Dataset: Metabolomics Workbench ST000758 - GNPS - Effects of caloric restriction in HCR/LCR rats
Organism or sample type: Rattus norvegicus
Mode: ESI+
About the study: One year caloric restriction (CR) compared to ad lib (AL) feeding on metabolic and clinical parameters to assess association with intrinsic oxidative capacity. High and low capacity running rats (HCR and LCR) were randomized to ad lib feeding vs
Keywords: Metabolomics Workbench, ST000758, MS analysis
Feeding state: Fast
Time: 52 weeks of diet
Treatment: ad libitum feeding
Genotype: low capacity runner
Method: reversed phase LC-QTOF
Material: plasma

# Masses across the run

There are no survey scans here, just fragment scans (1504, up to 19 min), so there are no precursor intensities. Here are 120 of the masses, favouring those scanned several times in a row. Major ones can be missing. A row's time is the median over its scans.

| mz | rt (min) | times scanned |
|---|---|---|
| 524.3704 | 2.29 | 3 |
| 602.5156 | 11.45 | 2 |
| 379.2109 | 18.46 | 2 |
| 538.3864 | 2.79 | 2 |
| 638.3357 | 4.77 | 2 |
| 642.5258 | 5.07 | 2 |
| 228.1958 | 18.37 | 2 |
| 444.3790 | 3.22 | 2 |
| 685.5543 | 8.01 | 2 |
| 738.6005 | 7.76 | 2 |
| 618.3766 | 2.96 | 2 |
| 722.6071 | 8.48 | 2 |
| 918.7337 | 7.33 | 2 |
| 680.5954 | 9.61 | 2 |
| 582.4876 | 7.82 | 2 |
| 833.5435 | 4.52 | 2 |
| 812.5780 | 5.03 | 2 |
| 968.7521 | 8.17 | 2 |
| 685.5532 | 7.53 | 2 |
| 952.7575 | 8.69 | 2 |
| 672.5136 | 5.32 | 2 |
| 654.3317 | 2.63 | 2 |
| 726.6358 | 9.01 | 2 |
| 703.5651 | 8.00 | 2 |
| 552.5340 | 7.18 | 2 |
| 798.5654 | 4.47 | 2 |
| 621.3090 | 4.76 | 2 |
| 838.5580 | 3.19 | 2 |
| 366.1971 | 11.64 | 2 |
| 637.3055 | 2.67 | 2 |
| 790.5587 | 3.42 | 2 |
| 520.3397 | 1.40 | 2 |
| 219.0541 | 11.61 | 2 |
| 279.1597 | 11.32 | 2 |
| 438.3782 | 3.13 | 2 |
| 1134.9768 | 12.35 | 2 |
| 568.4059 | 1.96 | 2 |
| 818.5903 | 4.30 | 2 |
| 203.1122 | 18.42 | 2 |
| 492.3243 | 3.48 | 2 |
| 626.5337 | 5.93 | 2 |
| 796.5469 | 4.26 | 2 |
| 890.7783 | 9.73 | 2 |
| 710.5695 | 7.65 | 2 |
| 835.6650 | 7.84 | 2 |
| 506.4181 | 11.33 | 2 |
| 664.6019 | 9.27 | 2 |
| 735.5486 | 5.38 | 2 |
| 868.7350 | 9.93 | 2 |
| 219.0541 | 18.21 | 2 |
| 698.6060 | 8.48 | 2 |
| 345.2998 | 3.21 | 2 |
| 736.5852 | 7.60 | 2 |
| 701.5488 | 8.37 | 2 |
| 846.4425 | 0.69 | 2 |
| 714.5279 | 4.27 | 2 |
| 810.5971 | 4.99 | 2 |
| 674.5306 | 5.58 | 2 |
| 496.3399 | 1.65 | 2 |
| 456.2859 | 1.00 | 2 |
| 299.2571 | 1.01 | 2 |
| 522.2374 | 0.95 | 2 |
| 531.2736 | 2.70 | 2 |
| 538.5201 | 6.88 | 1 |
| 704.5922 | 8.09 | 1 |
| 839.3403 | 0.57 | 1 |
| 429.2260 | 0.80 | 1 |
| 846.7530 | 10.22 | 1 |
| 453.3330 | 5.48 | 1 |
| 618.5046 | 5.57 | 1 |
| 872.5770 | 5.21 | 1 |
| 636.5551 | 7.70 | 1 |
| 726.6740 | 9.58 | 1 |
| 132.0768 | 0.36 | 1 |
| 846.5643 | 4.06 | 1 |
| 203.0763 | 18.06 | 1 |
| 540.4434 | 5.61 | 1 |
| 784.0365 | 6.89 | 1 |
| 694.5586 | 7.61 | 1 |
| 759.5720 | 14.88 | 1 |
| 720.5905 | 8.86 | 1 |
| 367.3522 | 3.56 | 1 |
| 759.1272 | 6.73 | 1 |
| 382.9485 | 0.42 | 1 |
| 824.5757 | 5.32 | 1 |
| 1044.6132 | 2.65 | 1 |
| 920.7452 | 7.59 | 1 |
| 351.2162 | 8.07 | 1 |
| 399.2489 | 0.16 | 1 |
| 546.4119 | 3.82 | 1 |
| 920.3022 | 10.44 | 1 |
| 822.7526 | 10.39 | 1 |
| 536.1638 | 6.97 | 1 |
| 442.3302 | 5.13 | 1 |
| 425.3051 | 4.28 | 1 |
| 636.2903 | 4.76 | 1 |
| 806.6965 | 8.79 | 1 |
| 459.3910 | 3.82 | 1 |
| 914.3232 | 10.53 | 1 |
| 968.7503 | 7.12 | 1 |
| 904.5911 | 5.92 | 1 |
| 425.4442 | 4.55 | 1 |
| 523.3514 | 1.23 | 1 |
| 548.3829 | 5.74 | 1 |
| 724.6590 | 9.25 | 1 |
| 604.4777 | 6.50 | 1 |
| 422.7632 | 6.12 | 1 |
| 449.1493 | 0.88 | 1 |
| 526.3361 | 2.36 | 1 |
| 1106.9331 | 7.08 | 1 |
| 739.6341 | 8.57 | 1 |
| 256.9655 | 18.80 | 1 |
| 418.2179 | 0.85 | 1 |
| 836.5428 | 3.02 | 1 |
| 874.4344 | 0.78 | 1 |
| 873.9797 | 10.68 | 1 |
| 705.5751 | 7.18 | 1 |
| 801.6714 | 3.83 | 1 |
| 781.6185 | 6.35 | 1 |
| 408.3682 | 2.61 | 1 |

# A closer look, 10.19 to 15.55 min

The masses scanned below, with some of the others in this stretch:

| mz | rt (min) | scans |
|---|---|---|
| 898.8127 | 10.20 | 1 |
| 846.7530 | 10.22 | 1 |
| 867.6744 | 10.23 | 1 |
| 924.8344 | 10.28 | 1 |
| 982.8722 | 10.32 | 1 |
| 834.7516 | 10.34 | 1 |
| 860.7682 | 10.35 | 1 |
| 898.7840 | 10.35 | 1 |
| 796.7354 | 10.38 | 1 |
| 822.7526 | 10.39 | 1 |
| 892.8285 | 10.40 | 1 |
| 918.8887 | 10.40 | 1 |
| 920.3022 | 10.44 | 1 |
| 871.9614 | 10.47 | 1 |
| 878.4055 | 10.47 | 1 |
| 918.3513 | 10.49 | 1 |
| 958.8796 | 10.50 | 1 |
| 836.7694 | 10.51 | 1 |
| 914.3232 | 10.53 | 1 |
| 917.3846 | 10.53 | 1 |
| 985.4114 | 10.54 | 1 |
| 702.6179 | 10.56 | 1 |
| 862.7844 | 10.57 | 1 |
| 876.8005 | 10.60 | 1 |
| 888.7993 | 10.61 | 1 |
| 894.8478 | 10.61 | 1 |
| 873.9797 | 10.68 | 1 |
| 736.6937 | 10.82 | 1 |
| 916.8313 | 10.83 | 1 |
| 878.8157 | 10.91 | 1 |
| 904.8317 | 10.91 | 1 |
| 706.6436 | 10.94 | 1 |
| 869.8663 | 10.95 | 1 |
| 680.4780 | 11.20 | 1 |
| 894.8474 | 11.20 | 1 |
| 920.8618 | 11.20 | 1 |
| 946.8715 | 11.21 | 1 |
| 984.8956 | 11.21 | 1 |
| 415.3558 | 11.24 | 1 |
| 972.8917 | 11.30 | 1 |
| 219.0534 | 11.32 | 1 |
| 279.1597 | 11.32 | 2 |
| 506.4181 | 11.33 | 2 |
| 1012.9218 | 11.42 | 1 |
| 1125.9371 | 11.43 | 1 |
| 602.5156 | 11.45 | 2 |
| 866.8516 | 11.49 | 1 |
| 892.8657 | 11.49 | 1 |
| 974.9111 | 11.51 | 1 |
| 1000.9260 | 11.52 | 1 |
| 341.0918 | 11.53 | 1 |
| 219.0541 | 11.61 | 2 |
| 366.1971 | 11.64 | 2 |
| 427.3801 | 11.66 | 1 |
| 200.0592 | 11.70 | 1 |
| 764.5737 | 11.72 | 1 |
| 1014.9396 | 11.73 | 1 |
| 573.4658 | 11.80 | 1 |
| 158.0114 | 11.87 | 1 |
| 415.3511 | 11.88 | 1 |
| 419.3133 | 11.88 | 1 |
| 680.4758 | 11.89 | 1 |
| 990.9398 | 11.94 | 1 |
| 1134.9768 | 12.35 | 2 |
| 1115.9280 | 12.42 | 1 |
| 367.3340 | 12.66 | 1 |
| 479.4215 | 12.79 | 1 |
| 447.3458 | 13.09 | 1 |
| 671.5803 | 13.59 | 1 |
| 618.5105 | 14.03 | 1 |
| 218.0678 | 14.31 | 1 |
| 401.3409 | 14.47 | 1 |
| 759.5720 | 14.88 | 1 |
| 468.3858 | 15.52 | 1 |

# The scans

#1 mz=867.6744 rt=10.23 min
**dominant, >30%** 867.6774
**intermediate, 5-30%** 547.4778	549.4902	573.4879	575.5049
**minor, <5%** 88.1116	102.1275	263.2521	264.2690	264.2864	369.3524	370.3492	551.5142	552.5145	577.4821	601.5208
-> Fragments with one fitting formula: 102.1275 C6H16N+, 88.1116 C5H14N+. No confident formula. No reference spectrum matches.

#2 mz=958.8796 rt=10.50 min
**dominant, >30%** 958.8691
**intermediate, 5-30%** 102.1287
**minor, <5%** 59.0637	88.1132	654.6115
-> Tentative composition C61H116NO6+. (p = 0.59)

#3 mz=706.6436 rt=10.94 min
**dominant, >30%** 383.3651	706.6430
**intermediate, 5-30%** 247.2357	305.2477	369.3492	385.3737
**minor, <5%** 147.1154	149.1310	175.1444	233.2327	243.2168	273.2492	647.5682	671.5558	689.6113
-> Ranked ion formulas (unconfirmed): C46H85NNaO2+, score 0.61. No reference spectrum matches.

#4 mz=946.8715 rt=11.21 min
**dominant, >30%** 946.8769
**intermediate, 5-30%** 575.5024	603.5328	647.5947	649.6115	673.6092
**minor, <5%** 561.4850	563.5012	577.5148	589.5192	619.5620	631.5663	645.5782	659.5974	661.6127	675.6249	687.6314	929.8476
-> Tentative composition C60H114NO6+. The selected precursor is its M+2 isotope peak.

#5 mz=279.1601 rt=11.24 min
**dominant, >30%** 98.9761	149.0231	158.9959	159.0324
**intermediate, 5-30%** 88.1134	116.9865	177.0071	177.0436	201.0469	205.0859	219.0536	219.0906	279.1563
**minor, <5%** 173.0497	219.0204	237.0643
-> Likely calcium adduct ion: CaC10H27N2O4+. (p = 0.73)

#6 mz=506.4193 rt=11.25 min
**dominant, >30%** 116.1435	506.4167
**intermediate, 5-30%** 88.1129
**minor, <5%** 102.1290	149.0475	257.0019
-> Ranked ion formulas (unconfirmed): C31H56NO4+, score 0.75. Top candidate: [M+H]+ of C31H55NO4. Assuming C31H56NO4+: assigned ions: 116.1435 C7H18N+, 102.1290 C6H16N+, 88.1129 C5H14N+. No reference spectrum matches.

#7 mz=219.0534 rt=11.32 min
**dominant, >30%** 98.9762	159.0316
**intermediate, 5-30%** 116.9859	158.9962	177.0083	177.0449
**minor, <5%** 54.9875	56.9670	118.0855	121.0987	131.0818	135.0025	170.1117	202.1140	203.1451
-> Reads as metal adduct ion. (p = 0.60)

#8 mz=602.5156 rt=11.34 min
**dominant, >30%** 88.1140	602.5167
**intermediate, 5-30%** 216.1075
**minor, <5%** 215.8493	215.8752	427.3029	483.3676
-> Tentative composition C38H68NO4+. A better scan would help confirm this.

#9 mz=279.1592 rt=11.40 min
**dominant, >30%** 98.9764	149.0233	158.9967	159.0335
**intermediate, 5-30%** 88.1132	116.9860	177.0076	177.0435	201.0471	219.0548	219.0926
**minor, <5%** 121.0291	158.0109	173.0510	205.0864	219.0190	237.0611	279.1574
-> Likely calcium adduct ion: CaC10H27N2O4+. (p = 0.73)

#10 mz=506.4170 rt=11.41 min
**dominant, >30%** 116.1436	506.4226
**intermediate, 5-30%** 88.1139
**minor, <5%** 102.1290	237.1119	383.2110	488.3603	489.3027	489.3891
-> Fragments with one fitting formula: 116.1436 C7H18N+. Ranked ion formulas (unconfirmed): C31H56NO4+, score 0.34. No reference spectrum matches.

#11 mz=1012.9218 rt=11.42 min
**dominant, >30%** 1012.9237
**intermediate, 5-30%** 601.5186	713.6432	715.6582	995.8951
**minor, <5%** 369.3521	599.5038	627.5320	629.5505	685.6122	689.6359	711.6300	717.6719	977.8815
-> Composition C65H122NO6+; not identified further. (p = 1.00). Class: Glycerolipids.
Peak formulas, by exact mass:
369.3521 C27H45+
599.5038 C39H67O4+
601.5186 C39H69O4+
629.5505 C41H73O4+
685.6122 C45H81O4+
711.6300 C47H83O4+
713.6432 C47H85O4+
1012.9237 C65H122NO6+ (precursor)

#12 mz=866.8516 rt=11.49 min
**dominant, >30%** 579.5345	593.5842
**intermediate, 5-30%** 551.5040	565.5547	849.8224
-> Tentative composition C55H112NO5+. A better scan would help confirm this.

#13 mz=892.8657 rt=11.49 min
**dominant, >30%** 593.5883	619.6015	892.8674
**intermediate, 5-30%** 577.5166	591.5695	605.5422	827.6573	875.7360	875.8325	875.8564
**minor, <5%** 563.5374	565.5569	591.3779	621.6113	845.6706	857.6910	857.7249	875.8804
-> Tentative composition C57H114NO5+.
Peak formulas, by exact mass:
565.5569 C37H73O3+
593.5883 C39H77O3+
619.6015 C41H79O3+
892.8674 C57H114NO5+ (precursor)

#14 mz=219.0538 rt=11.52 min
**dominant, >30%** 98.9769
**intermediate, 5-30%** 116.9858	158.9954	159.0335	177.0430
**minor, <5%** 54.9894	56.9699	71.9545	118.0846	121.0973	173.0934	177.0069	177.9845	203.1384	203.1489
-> Reads as metal adduct ion. (p = 0.60)

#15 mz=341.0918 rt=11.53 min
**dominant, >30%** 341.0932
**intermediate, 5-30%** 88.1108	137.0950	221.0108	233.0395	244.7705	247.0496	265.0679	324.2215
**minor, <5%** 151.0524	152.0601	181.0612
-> Tentative composition C19H18O4P+. A better scan would help confirm this.

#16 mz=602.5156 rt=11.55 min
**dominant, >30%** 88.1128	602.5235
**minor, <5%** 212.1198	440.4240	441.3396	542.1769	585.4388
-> Fragments with one fitting formula: 88.1128 C5H14N+. Ranked ion formulas (unconfirmed): C38H68NO4+, score 0.09. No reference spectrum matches.

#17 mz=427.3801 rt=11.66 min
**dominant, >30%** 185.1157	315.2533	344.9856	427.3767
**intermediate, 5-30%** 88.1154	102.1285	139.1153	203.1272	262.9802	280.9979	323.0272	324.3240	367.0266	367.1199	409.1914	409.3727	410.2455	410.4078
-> Neutral losses: H2O to 409.3727. Fragments with one fitting formula: 102.1285 C6H16N+. No confident formula. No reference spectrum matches.

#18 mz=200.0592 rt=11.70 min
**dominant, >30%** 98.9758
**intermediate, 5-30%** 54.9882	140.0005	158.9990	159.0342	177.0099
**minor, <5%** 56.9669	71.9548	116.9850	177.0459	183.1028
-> Likely calcium adduct ion: CaC7H14NO3+. (p = 0.58)

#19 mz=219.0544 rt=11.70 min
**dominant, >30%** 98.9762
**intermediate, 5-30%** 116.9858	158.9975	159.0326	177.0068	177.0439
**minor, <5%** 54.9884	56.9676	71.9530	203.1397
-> Reads as metal adduct ion. (p = 0.60)

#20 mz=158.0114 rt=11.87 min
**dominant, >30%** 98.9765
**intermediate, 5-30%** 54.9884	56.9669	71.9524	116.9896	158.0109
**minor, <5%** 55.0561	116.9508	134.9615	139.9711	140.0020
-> Reads as inorganic or metal-containing ion. (p = 0.80)

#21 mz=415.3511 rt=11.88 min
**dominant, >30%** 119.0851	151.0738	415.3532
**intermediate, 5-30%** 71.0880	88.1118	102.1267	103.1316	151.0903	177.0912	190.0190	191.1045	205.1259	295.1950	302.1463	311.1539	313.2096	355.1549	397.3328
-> Fragments with one fitting formula: 119.0851 C9H11+, 88.1118 C5H14N+. No confident formula. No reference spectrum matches.

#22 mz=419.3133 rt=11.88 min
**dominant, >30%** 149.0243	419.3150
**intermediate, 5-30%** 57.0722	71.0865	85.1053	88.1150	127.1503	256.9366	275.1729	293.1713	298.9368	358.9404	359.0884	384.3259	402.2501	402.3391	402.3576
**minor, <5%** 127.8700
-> Composition C26H43O4+; not identified further. A better scan would help confirm this.

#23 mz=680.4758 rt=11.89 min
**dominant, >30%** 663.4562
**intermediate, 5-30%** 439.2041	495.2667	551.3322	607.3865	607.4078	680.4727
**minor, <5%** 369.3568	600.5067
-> Likely Tris(2,4-di-tert-butylphenyl)phosphate, CC(C)(C)c1ccc(OP(=O)(Oc2ccc(C(C)(C)C)cc2C(C)(C)C)Oc2ccc(C(C)(C)C)cc2C(C)(C)C)c(C(C)(C)C)c1 or a close isomer (C42H63O4P, [M+NH4]+). (p = 0.78). Class: Organic phosphoric acids and derivatives.
Possible structures for C42H63O4P [M+NH4]+ (probability):
Tris(2,4-di-tert-butylphenyl)phosphate, CC(C)(C)c1ccc(OP(=O)(Oc2ccc(C(C)(C)C)cc2C(C)(C)C)Oc2ccc(C(C)(C)C)cc2C(C)(C)C)c(C(C)(C)C)c1 36%
tris(3,5-ditert-butylphenyl) phosphate, CC(C)(C)c1cc(OP(=O)(Oc2cc(C(C)(C)C)cc(C(C)(C)C)c2)Oc2cc(C(C)(C)C)cc(C(C)(C)C)c2)cc(C(C)(C)C)c1 4%
something else 60%
Peak formulas, by exact mass:
439.2041 C26H32O4P+
495.2667 C30H40O4P+
551.3322 C34H48O4P+
663.4562 C42H64O4P+ loss of NH3

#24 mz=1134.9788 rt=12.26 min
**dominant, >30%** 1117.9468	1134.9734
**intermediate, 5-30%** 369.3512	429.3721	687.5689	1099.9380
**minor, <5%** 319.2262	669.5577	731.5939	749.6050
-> Tentative composition C71H133KNO6+. This ion alone may not settle the call.

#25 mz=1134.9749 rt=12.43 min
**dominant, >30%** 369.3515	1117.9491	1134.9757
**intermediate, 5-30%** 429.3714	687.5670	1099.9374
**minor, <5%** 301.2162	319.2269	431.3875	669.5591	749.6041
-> Tentative composition C71H133KNO6+. This ion alone may not settle the call. (p = 0.63).
Peak formulas, by exact mass:
369.3515 C27H45+
669.5591 C42H78KO3+
1099.9374 C71H128KO5+ loss of H2O + NH3
1117.9491 C71H130KO6+ loss of NH3
1134.9757 C71H133KNO6+ (precursor)

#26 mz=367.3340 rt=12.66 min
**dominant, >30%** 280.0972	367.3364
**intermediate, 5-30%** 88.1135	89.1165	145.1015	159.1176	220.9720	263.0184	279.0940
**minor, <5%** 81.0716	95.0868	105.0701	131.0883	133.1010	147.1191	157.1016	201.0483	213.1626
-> Fragments with one fitting formula: 159.1176 C12H15+, 145.1015 C11H13+, 133.1010 C10H13+. No confident formula. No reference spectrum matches.

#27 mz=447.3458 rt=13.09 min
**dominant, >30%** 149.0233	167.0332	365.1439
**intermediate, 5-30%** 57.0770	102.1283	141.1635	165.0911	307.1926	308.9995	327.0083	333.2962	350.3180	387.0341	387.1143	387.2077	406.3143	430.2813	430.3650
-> Fragments with one fitting formula: 141.1635 C10H21+, 102.1283 C6H16N+. No confident formula. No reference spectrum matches.

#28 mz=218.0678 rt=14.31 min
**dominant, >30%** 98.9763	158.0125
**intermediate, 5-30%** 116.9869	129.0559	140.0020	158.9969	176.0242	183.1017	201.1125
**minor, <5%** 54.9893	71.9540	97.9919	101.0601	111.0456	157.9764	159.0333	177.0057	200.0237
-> Likely calcium adduct ion: CaC7H16NO4+. (p = 0.62)

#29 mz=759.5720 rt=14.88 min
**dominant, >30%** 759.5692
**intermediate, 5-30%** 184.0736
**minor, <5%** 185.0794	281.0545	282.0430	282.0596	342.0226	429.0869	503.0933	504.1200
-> Probably PC 34:2, C42H80NO8P, as [M+H]+. The selected precursor is its M+1 isotope peak. (p = 0.89)

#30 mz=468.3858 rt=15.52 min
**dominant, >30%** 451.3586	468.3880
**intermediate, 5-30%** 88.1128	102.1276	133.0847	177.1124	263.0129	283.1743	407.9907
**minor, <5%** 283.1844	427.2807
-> Fragments with one fitting formula: 102.1276 C6H16N+, 88.1128 C5H14N+. No confident formula. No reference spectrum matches.

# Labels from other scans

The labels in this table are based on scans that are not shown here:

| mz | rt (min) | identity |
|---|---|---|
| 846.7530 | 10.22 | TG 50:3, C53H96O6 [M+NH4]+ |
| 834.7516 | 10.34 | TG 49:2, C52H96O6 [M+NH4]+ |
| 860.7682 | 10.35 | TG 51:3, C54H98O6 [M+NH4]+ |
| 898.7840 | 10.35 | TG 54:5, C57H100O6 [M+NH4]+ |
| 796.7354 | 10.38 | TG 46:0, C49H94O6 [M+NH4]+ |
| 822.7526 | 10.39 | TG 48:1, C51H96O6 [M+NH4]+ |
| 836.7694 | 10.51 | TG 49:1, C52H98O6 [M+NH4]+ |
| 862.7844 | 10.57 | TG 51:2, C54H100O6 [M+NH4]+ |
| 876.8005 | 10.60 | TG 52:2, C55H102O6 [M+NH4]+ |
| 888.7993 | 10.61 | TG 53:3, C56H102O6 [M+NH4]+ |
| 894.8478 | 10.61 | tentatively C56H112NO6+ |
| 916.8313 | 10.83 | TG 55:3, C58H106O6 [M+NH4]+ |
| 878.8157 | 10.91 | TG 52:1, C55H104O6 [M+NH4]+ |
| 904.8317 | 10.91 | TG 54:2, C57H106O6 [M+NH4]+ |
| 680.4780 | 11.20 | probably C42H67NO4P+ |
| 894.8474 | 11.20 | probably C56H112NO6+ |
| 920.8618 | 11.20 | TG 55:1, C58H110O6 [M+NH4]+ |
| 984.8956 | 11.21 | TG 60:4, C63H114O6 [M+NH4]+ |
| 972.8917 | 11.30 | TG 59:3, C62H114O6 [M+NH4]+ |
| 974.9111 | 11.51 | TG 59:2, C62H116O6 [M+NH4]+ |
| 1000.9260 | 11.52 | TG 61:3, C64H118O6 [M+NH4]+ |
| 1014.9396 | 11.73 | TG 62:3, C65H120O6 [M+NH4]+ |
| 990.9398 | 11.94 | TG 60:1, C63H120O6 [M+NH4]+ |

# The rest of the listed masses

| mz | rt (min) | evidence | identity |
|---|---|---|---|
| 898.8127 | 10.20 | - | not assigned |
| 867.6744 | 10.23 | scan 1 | not assigned |
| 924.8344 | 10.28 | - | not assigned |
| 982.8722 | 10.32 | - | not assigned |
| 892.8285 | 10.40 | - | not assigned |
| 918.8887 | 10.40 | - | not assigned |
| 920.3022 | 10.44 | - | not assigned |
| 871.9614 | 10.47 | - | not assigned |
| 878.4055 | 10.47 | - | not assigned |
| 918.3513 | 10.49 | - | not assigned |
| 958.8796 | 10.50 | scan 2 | tentatively C61H116NO6+ |
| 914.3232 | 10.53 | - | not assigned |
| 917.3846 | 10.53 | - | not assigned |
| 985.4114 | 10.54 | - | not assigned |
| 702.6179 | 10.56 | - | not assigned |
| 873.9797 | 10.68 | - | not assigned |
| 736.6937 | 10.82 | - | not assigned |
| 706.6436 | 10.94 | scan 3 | not assigned |
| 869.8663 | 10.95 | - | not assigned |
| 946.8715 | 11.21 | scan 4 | perhaps an isotope peak of C60H114NO6+ |
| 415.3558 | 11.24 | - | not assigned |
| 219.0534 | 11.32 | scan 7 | probably a metal adduct ion |
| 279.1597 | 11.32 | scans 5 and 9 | probably a calcium adduct ion |
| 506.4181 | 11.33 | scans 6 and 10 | not assigned |
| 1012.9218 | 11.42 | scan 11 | C65H122NO6+ |
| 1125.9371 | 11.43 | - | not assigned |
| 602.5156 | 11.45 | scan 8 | tentatively C38H68NO4+ |
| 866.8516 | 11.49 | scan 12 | tentatively C55H112NO5+ |
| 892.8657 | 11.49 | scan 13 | tentatively C57H114NO5+ |
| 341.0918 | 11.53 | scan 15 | tentatively C19H18O4P+ |
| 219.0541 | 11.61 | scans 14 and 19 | probably a metal adduct ion |
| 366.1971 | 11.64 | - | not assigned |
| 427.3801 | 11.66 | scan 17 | not assigned |
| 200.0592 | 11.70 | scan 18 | probably a calcium adduct ion |
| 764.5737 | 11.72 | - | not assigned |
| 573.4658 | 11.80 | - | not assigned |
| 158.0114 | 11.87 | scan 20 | probably an inorganic or metal-containing ion |
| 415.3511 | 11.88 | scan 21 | not assigned |
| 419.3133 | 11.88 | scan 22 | probably C26H43O4+ |
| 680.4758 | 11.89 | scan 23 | likely Tris(2,4-di-tert-butylphenyl)phosphate or an isomer, C42H63O4P [M+NH4]+, usually a lab contaminant |
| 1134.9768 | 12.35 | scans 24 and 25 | tentatively C71H133KNO6+ |
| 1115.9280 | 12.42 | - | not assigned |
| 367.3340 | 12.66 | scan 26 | not assigned |
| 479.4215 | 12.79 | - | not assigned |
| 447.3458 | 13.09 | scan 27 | not assigned |
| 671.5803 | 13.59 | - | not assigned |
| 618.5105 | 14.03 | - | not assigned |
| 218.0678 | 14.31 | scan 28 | probably a calcium adduct ion |
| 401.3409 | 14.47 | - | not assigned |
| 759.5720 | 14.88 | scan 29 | perhaps an isotope peak of C42H81NO8P+ |
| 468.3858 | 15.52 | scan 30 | not assigned |